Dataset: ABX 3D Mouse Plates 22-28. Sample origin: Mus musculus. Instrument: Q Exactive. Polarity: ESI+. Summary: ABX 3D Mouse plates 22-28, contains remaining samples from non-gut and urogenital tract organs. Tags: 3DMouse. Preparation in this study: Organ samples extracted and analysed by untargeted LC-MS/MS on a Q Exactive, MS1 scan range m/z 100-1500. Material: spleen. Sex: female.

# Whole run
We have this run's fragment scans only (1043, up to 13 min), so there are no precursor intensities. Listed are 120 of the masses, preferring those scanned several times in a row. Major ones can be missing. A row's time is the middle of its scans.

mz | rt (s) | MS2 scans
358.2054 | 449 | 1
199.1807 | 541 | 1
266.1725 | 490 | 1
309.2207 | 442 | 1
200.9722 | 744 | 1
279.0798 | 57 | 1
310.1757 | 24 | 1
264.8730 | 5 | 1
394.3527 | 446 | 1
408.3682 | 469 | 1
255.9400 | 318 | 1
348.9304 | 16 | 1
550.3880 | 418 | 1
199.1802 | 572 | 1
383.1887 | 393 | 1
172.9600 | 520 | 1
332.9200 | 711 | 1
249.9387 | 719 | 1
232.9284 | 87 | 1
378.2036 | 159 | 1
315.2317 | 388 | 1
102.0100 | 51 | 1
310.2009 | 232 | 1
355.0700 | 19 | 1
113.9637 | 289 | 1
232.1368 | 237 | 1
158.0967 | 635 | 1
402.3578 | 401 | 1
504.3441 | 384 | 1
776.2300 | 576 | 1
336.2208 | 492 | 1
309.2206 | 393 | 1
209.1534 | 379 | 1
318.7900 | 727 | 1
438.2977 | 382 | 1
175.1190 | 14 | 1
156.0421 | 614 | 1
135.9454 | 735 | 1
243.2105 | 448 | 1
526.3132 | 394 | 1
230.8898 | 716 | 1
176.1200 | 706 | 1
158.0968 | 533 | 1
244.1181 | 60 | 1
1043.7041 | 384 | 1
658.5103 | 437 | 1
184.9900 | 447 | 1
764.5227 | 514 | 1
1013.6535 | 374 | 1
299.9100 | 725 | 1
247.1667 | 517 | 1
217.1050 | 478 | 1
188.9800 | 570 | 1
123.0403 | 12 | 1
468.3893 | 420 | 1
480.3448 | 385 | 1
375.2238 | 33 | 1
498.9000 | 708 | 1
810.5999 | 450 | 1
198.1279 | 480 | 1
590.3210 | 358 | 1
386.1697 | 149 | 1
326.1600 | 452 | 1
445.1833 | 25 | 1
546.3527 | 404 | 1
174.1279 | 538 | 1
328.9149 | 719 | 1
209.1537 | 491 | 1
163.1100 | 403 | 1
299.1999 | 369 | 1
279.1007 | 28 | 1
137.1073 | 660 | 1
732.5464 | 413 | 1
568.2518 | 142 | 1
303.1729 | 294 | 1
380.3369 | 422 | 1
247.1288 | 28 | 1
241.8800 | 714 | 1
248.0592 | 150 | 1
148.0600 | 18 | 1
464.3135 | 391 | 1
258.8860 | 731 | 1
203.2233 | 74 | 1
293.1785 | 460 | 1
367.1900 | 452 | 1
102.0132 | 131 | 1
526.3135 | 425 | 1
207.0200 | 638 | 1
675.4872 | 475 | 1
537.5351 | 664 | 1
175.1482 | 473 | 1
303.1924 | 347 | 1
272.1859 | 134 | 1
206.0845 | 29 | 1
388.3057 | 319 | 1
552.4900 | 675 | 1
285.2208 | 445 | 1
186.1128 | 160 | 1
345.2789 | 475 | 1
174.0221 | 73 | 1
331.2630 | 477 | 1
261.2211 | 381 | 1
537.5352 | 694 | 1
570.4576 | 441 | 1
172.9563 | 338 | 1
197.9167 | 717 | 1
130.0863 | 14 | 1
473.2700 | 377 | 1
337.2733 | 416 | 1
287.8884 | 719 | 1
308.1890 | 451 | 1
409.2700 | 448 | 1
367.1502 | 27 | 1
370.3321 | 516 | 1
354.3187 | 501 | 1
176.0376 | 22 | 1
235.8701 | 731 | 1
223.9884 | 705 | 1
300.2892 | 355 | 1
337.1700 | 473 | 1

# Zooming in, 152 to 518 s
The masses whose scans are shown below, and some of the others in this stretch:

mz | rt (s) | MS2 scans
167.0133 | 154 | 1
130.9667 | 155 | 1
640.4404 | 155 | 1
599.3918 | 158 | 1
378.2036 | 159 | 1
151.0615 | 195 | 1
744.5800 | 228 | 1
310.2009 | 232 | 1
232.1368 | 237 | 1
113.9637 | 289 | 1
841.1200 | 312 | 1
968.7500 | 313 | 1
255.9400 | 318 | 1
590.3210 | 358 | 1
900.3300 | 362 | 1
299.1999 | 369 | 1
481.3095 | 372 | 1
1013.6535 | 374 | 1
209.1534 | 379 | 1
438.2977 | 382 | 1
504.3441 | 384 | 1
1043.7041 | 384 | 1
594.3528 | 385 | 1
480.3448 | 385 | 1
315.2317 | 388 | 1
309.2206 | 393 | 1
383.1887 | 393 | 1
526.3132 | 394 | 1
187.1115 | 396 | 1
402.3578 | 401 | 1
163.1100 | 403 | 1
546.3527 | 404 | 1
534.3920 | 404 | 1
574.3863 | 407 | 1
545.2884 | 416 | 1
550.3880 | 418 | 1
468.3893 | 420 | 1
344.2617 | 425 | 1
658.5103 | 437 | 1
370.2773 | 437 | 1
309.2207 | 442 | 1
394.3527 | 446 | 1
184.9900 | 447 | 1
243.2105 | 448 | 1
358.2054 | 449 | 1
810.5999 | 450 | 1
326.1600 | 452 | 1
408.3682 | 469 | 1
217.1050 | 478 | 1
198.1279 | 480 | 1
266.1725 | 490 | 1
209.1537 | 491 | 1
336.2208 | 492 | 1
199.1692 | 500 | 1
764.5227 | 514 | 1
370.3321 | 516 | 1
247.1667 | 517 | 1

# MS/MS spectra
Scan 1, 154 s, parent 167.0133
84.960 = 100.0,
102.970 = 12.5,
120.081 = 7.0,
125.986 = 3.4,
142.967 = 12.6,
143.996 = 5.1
Likely calcium adduct ion: CaC5H7N2O2+.

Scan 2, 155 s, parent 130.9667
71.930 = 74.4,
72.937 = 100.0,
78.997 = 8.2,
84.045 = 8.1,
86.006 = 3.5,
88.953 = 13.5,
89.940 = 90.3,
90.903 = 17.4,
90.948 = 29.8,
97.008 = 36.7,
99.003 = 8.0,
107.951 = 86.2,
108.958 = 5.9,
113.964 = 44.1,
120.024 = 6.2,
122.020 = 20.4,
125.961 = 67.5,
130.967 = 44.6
Likely iron adduct ion: FeC2H5NO2+.

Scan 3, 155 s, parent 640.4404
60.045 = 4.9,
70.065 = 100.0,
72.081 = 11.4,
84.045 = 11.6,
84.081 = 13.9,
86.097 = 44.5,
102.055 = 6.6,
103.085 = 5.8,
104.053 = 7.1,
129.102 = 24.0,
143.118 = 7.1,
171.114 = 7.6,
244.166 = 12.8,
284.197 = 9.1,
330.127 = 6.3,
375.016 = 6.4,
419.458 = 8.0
Ion C31H58N7O7+, likely [M+H]+ of C31H57N7O7; structure open.
Peaks:
- 60.045 C2H6NO+
- 70.065 C4H8N+
- 72.081 C4H10N+
- 84.045 C4H6NO+
- 84.081 C5H10N+
- 86.097 C5H12N+
- 102.055 C4H8NO2+
- 129.102 C6H13N2O+
- 143.118 C7H15N2O+
- 171.114 C8H15N2O2+
- 244.166 C11H22N3O3+
- 284.197 C14H26N3O3+
- 330.127 C25H16N+

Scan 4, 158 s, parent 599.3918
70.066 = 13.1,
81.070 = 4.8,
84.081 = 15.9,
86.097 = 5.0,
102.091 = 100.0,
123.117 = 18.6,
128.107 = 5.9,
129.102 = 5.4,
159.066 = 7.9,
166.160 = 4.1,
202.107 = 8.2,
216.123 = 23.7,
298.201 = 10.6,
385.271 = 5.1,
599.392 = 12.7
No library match. Formula candidates: C32H51N6O5+ 0.09. Low-mass fragments fit 129.102 C6H13N2O+, 128.107 C7H14NO+, 123.117 C9H15+, 102.091 C5H12NO+, 86.097 C5H12N+, 84.081 C5H10N+, 70.066 C4H8N+. Often a marker: 84.081 (lysine or pipecolate immonium); isomers are possible.

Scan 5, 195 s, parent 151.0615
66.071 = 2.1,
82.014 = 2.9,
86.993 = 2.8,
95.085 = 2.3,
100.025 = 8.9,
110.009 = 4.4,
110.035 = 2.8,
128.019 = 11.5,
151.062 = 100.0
Best ion formula, uncertain: C6H7N4O+. The call may need more than this one scan.

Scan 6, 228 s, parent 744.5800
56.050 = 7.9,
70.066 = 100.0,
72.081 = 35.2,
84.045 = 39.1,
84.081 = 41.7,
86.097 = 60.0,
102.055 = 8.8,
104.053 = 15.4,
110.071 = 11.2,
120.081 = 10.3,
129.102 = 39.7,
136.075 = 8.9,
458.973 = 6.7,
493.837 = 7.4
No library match. No formula scored well. Low-mass fragments fit 136.075 C8H10NO+, 129.102 C6H13N2O+, 120.081 C8H10N+, 110.071 C5H8N3+, 102.055 C4H8NO2+, 86.097 C5H12N+, 84.081 C5H10N+, 84.045 C4H6NO+, 72.081 C4H10N+, 70.066 C4H8N+, 56.050 C3H6N+. Often a marker: 86.097 (leucine or isoleucine immonium), 84.081 (lysine or pipecolate immonium), 84.045 (glutamate or glutamine fragment); isomers are possible.

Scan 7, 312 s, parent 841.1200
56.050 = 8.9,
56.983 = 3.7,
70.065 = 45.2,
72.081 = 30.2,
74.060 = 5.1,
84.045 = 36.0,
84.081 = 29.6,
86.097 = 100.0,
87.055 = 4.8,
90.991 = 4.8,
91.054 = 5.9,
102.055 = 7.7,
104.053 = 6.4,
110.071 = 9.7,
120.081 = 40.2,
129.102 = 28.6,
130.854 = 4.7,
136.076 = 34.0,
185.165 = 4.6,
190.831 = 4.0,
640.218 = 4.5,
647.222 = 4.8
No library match. No formula scored well. Low-mass fragments fit 136.076 C8H10NO+, 129.102 C6H13N2O+, 120.081 C8H10N+, 110.071 C5H8N3+, 102.055 C4H8NO2+, 91.054 C7H7+, 86.097 C5H12N+, 84.081 C5H10N+, 84.045 C4H6NO+, 74.060 C3H8NO+, 72.081 C4H10N+, 70.065 C4H8N+, 56.050 C3H6N+. Often a marker: 136.076 (tyrosine immonium), 120.081 (phenylalanine immonium), 86.097 (leucine or isoleucine immonium); isomers are possible.

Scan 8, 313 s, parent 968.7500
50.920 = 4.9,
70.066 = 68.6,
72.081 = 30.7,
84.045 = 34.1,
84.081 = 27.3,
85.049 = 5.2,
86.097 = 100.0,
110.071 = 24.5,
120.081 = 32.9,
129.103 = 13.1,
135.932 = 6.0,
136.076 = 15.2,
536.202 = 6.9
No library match. No formula scored well. Low-mass fragments fit 136.076 C8H10NO+, 129.103 C6H13N2O+, 120.081 C8H10N+, 110.071 C5H8N3+, 86.097 C5H12N+, 84.081 C5H10N+, 84.045 C4H6NO+, 72.081 C4H10N+, 70.066 C4H8N+. Often a marker: 136.076 (tyrosine immonium), 120.081 (phenylalanine immonium), 110.071 (histidine immonium); isomers are possible.

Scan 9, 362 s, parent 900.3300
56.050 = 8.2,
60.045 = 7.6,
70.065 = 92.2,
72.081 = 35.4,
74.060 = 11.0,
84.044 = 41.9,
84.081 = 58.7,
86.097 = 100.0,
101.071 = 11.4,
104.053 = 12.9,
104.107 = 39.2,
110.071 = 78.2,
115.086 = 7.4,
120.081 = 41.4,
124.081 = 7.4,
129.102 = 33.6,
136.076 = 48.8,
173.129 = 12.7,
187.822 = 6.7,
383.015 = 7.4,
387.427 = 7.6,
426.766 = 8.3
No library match. No formula scored well. Low-mass fragments fit 173.129 C8H17N2O2+, 136.076 C8H10NO+, 129.102 C6H13N2O+, 120.081 C8H10N+, 110.071 C5H8N3+, 104.107 C5H14NO+, 101.071 C4H9N2O+, 86.097 C5H12N+, 84.081 C5H10N+, 84.044 C4H6NO+, 74.060 C3H8NO+, 72.081 C4H10N+, 70.065 C4H8N+, 60.045 C2H6NO+, 56.050 C3H6N+. Often a marker: 136.076 (tyrosine immonium), 120.081 (phenylalanine immonium), 110.071 (histidine immonium); isomers are possible.

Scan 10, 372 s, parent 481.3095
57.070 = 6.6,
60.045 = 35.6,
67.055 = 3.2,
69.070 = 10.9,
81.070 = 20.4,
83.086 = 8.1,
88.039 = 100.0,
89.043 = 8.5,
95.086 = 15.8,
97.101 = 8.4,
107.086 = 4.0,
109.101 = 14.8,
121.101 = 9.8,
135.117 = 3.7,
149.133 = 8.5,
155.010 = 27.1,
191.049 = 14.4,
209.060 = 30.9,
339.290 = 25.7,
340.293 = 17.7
Tentatively the lipid LPE 18:1 (C23H46NO7P, [M+H]+). What was isolated is the M+1 isotope of that ion.

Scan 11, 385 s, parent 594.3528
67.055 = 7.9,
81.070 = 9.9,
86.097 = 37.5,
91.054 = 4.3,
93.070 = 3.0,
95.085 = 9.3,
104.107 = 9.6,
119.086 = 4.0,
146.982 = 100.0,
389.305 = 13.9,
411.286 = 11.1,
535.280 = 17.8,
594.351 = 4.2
[M+Na]+ of LPC 22:4, C30H54NO7P.
Peaks:
- 67.055 C5H7+
- 81.070 C6H9+
- 86.097 C5H12N+
- 91.054 C7H7+
- 95.085 C7H11+
- 104.107 C5H14NO+
- 146.982 C2H5NaO4P+
- 389.305 C25H41O3+
- 535.280 C27H45NaO7P+ loss of C3H9N
- 594.351 C30H54NNaO7P+ (precursor)

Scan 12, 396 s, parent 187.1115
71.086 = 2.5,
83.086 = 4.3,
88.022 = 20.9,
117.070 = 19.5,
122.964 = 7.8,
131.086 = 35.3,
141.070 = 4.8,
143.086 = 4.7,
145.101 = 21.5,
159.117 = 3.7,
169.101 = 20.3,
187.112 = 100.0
The ion is C13H15O+.
Peaks:
- 71.086 C5H11+
- 83.086 C6H11+
- 117.070 C9H9+ loss of C4H6O
- 131.086 C10H11+ loss of C3H4O
- 141.070 C11H9+ loss of C2H6O
- 143.086 C11H11+ loss of C2H4O
- 145.101 C11H13+ loss of C2H2O
- 159.117 C12H15+ loss of CO
- 169.101 C13H13+ loss of H2O
- 187.112 C13H15O+ (precursor)

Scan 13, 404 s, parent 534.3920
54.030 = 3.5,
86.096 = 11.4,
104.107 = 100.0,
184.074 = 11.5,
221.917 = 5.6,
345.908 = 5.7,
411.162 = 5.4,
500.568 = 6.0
The ion is C28H57NO6P+.
Peaks:
- 86.096 C5H12N+
- 104.107 C5H14NO+
- 184.074 C5H15NO4P+

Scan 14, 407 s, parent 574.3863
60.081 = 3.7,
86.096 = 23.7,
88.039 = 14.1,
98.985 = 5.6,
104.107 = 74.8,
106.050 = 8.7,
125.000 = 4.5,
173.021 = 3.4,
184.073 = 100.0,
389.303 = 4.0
Lipid: LPC 22:3 (C30H56NO7P, [M+H]+). Double-bond position and branching are not determined.
Peaks:
- 86.096 C5H12N+
- 88.039 C3H6NO2+
- 98.985 H4O4P+
- 104.107 C5H14NO+
- 106.050 C3H8NO3+
- 125.000 C2H6O4P+
- 184.073 C5H15NO4P+

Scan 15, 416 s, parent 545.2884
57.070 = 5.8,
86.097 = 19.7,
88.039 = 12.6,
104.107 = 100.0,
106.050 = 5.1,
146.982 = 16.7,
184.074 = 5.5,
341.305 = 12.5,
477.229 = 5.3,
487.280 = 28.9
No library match. No formula scored well. Low-mass fragments fit 106.050 C3H8NO3+, 104.107 C5H14NO+, 88.039 C3H6NO2+, 86.097 C5H12N+, 57.070 C4H9+. Often a marker: 104.107 (choline); isomers are possible.

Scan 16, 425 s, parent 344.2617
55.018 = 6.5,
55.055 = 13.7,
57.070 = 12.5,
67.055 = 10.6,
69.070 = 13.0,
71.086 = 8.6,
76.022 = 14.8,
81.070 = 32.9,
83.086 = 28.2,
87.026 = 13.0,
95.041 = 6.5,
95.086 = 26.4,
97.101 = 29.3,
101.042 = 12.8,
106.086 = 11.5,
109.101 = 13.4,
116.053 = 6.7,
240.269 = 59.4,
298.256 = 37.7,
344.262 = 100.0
Ion C19H38NO2S+, likely [M+H]+ of C19H37NO2S; structure open.
Candidates for C19H37NO2S [M+H]+, with the chance of each:
- CCCCCCCCCCCCCCCC1NC(C(=O)O)CS1 (in silico) (21%)
- not listed (79%)
Peaks:
- 55.018 C3H3O+
- 55.055 C4H7+
- 57.070 C4H9+
- 67.055 C5H7+
- 69.070 C5H9+
- 71.086 C5H11+
- 76.022 C2H6NS+
- 81.070 C6H9+
- 83.086 C6H11+
- 87.026 C4H7S+
- 95.086 C7H11+
- 97.101 C7H13+
- 101.042 C5H9S+
- 106.086 C4H12NO2+
- 109.101 C8H13+
- 116.053 C5H10NS+
- 240.269 C16H34N+
- 298.256 C18H36NS+ loss of CH2O2
- 344.262 C19H38NO2S+ (precursor)

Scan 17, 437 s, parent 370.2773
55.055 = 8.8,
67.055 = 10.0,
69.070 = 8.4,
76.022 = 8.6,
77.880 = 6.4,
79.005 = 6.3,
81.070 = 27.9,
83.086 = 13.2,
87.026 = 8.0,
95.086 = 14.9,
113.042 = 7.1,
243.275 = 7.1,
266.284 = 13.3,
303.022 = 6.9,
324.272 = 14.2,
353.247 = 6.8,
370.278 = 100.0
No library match. Formula candidates: C21H40NO2S+ 0.47. Precursor loses CH2O2 to 324.272. Low-mass fragments fit 95.086 C7H11+, 83.086 C6H11+, 81.070 C6H9+, 69.070 C5H9+, 67.055 C5H7+, 55.055 C4H7+.

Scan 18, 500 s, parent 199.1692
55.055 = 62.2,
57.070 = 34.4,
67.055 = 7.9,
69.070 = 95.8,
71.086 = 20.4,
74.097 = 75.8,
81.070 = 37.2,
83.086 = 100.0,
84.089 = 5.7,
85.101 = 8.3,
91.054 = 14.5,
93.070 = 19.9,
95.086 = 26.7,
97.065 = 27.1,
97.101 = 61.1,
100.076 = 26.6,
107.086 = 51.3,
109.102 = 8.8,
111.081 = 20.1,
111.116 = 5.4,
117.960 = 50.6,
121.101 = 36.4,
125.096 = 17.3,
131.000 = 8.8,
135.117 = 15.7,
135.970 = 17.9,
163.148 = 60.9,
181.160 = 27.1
The ion is C12H23O2+.
Peaks:
- 55.055 C4H7+
- 57.070 C4H9+
- 67.055 C5H7+
- 69.070 C5H9+
- 71.086 C5H11+
- 81.070 C6H9+
- 83.086 C6H11+
- 85.101 C6H13+
- 91.054 C7H7+
- 93.070 C7H9+
- 95.086 C7H11+
- 97.065 C6H9O+
- 97.101 C7H13+
- 107.086 C8H11+
- 109.102 C8H13+ loss of C4H10O2
- 111.081 C7H11O+ loss of C5H12O
- 111.116 C8H15+ loss of C4H8O2
- 121.101 C9H13+
- 125.096 C8H13O+ loss of C4H10O
- 135.117 C10H15+
- 163.148 C12H19+ loss of 2 H2O

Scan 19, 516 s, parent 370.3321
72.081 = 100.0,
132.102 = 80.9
The ion is C22H44NO3+.
Peaks:
- 72.081 C4H10N+
- 132.102 C6H14NO2+

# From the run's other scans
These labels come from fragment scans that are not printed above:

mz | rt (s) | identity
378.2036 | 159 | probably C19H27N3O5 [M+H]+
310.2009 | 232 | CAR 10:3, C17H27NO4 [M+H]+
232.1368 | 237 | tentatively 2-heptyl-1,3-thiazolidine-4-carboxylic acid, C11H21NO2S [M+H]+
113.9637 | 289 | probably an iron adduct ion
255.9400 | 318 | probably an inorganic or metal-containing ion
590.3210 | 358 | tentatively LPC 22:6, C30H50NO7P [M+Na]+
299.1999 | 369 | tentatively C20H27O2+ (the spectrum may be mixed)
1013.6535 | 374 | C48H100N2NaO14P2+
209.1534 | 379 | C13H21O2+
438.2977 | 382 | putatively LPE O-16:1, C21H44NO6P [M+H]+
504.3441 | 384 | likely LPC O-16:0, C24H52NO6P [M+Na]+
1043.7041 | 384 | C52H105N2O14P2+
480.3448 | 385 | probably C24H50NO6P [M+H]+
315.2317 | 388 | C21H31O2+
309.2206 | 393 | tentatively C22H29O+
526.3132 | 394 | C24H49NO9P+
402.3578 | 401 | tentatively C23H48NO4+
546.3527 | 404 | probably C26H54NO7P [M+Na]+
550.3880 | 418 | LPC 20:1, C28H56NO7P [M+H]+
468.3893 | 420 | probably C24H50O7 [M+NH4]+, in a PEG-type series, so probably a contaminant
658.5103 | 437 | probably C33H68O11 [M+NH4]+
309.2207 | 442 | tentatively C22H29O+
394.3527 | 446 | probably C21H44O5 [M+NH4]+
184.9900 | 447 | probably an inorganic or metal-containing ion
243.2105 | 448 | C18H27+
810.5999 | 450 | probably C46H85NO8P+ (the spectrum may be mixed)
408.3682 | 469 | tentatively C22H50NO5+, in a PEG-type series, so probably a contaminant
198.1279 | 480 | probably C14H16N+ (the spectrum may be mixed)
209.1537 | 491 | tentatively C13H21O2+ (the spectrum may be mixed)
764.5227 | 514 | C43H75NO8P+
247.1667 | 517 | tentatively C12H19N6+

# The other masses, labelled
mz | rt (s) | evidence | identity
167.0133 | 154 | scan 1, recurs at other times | probably a calcium adduct ion (perhaps background, or a peak's tail)
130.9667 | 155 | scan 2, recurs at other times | probably an iron adduct ion (perhaps background, or a peak's tail)
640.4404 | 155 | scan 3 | probably C31H57N7O7 [M+H]+
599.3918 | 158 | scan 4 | unknown
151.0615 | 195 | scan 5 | tentatively C6H7N4O+
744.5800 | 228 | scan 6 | unknown
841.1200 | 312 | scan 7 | unknown
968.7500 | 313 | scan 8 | unknown
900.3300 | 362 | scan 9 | unknown
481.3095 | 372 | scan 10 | perhaps an isotope peak of C23H47NO7P+
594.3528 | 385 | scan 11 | LPC 22:4, C30H54NO7P [M+Na]+
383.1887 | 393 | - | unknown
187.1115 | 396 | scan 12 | C13H15O+
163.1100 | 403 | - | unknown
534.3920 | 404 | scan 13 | C28H57NO6P+
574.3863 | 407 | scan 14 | LPC 22:3, C30H56NO7P [M+H]+
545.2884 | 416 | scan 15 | unknown
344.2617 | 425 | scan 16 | probably C19H37NO2S [M+H]+
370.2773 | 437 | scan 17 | unknown
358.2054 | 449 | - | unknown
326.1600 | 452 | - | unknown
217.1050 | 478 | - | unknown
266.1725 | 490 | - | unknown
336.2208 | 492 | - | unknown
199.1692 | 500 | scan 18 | C12H23O2+
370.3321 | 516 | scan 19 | C22H44NO3+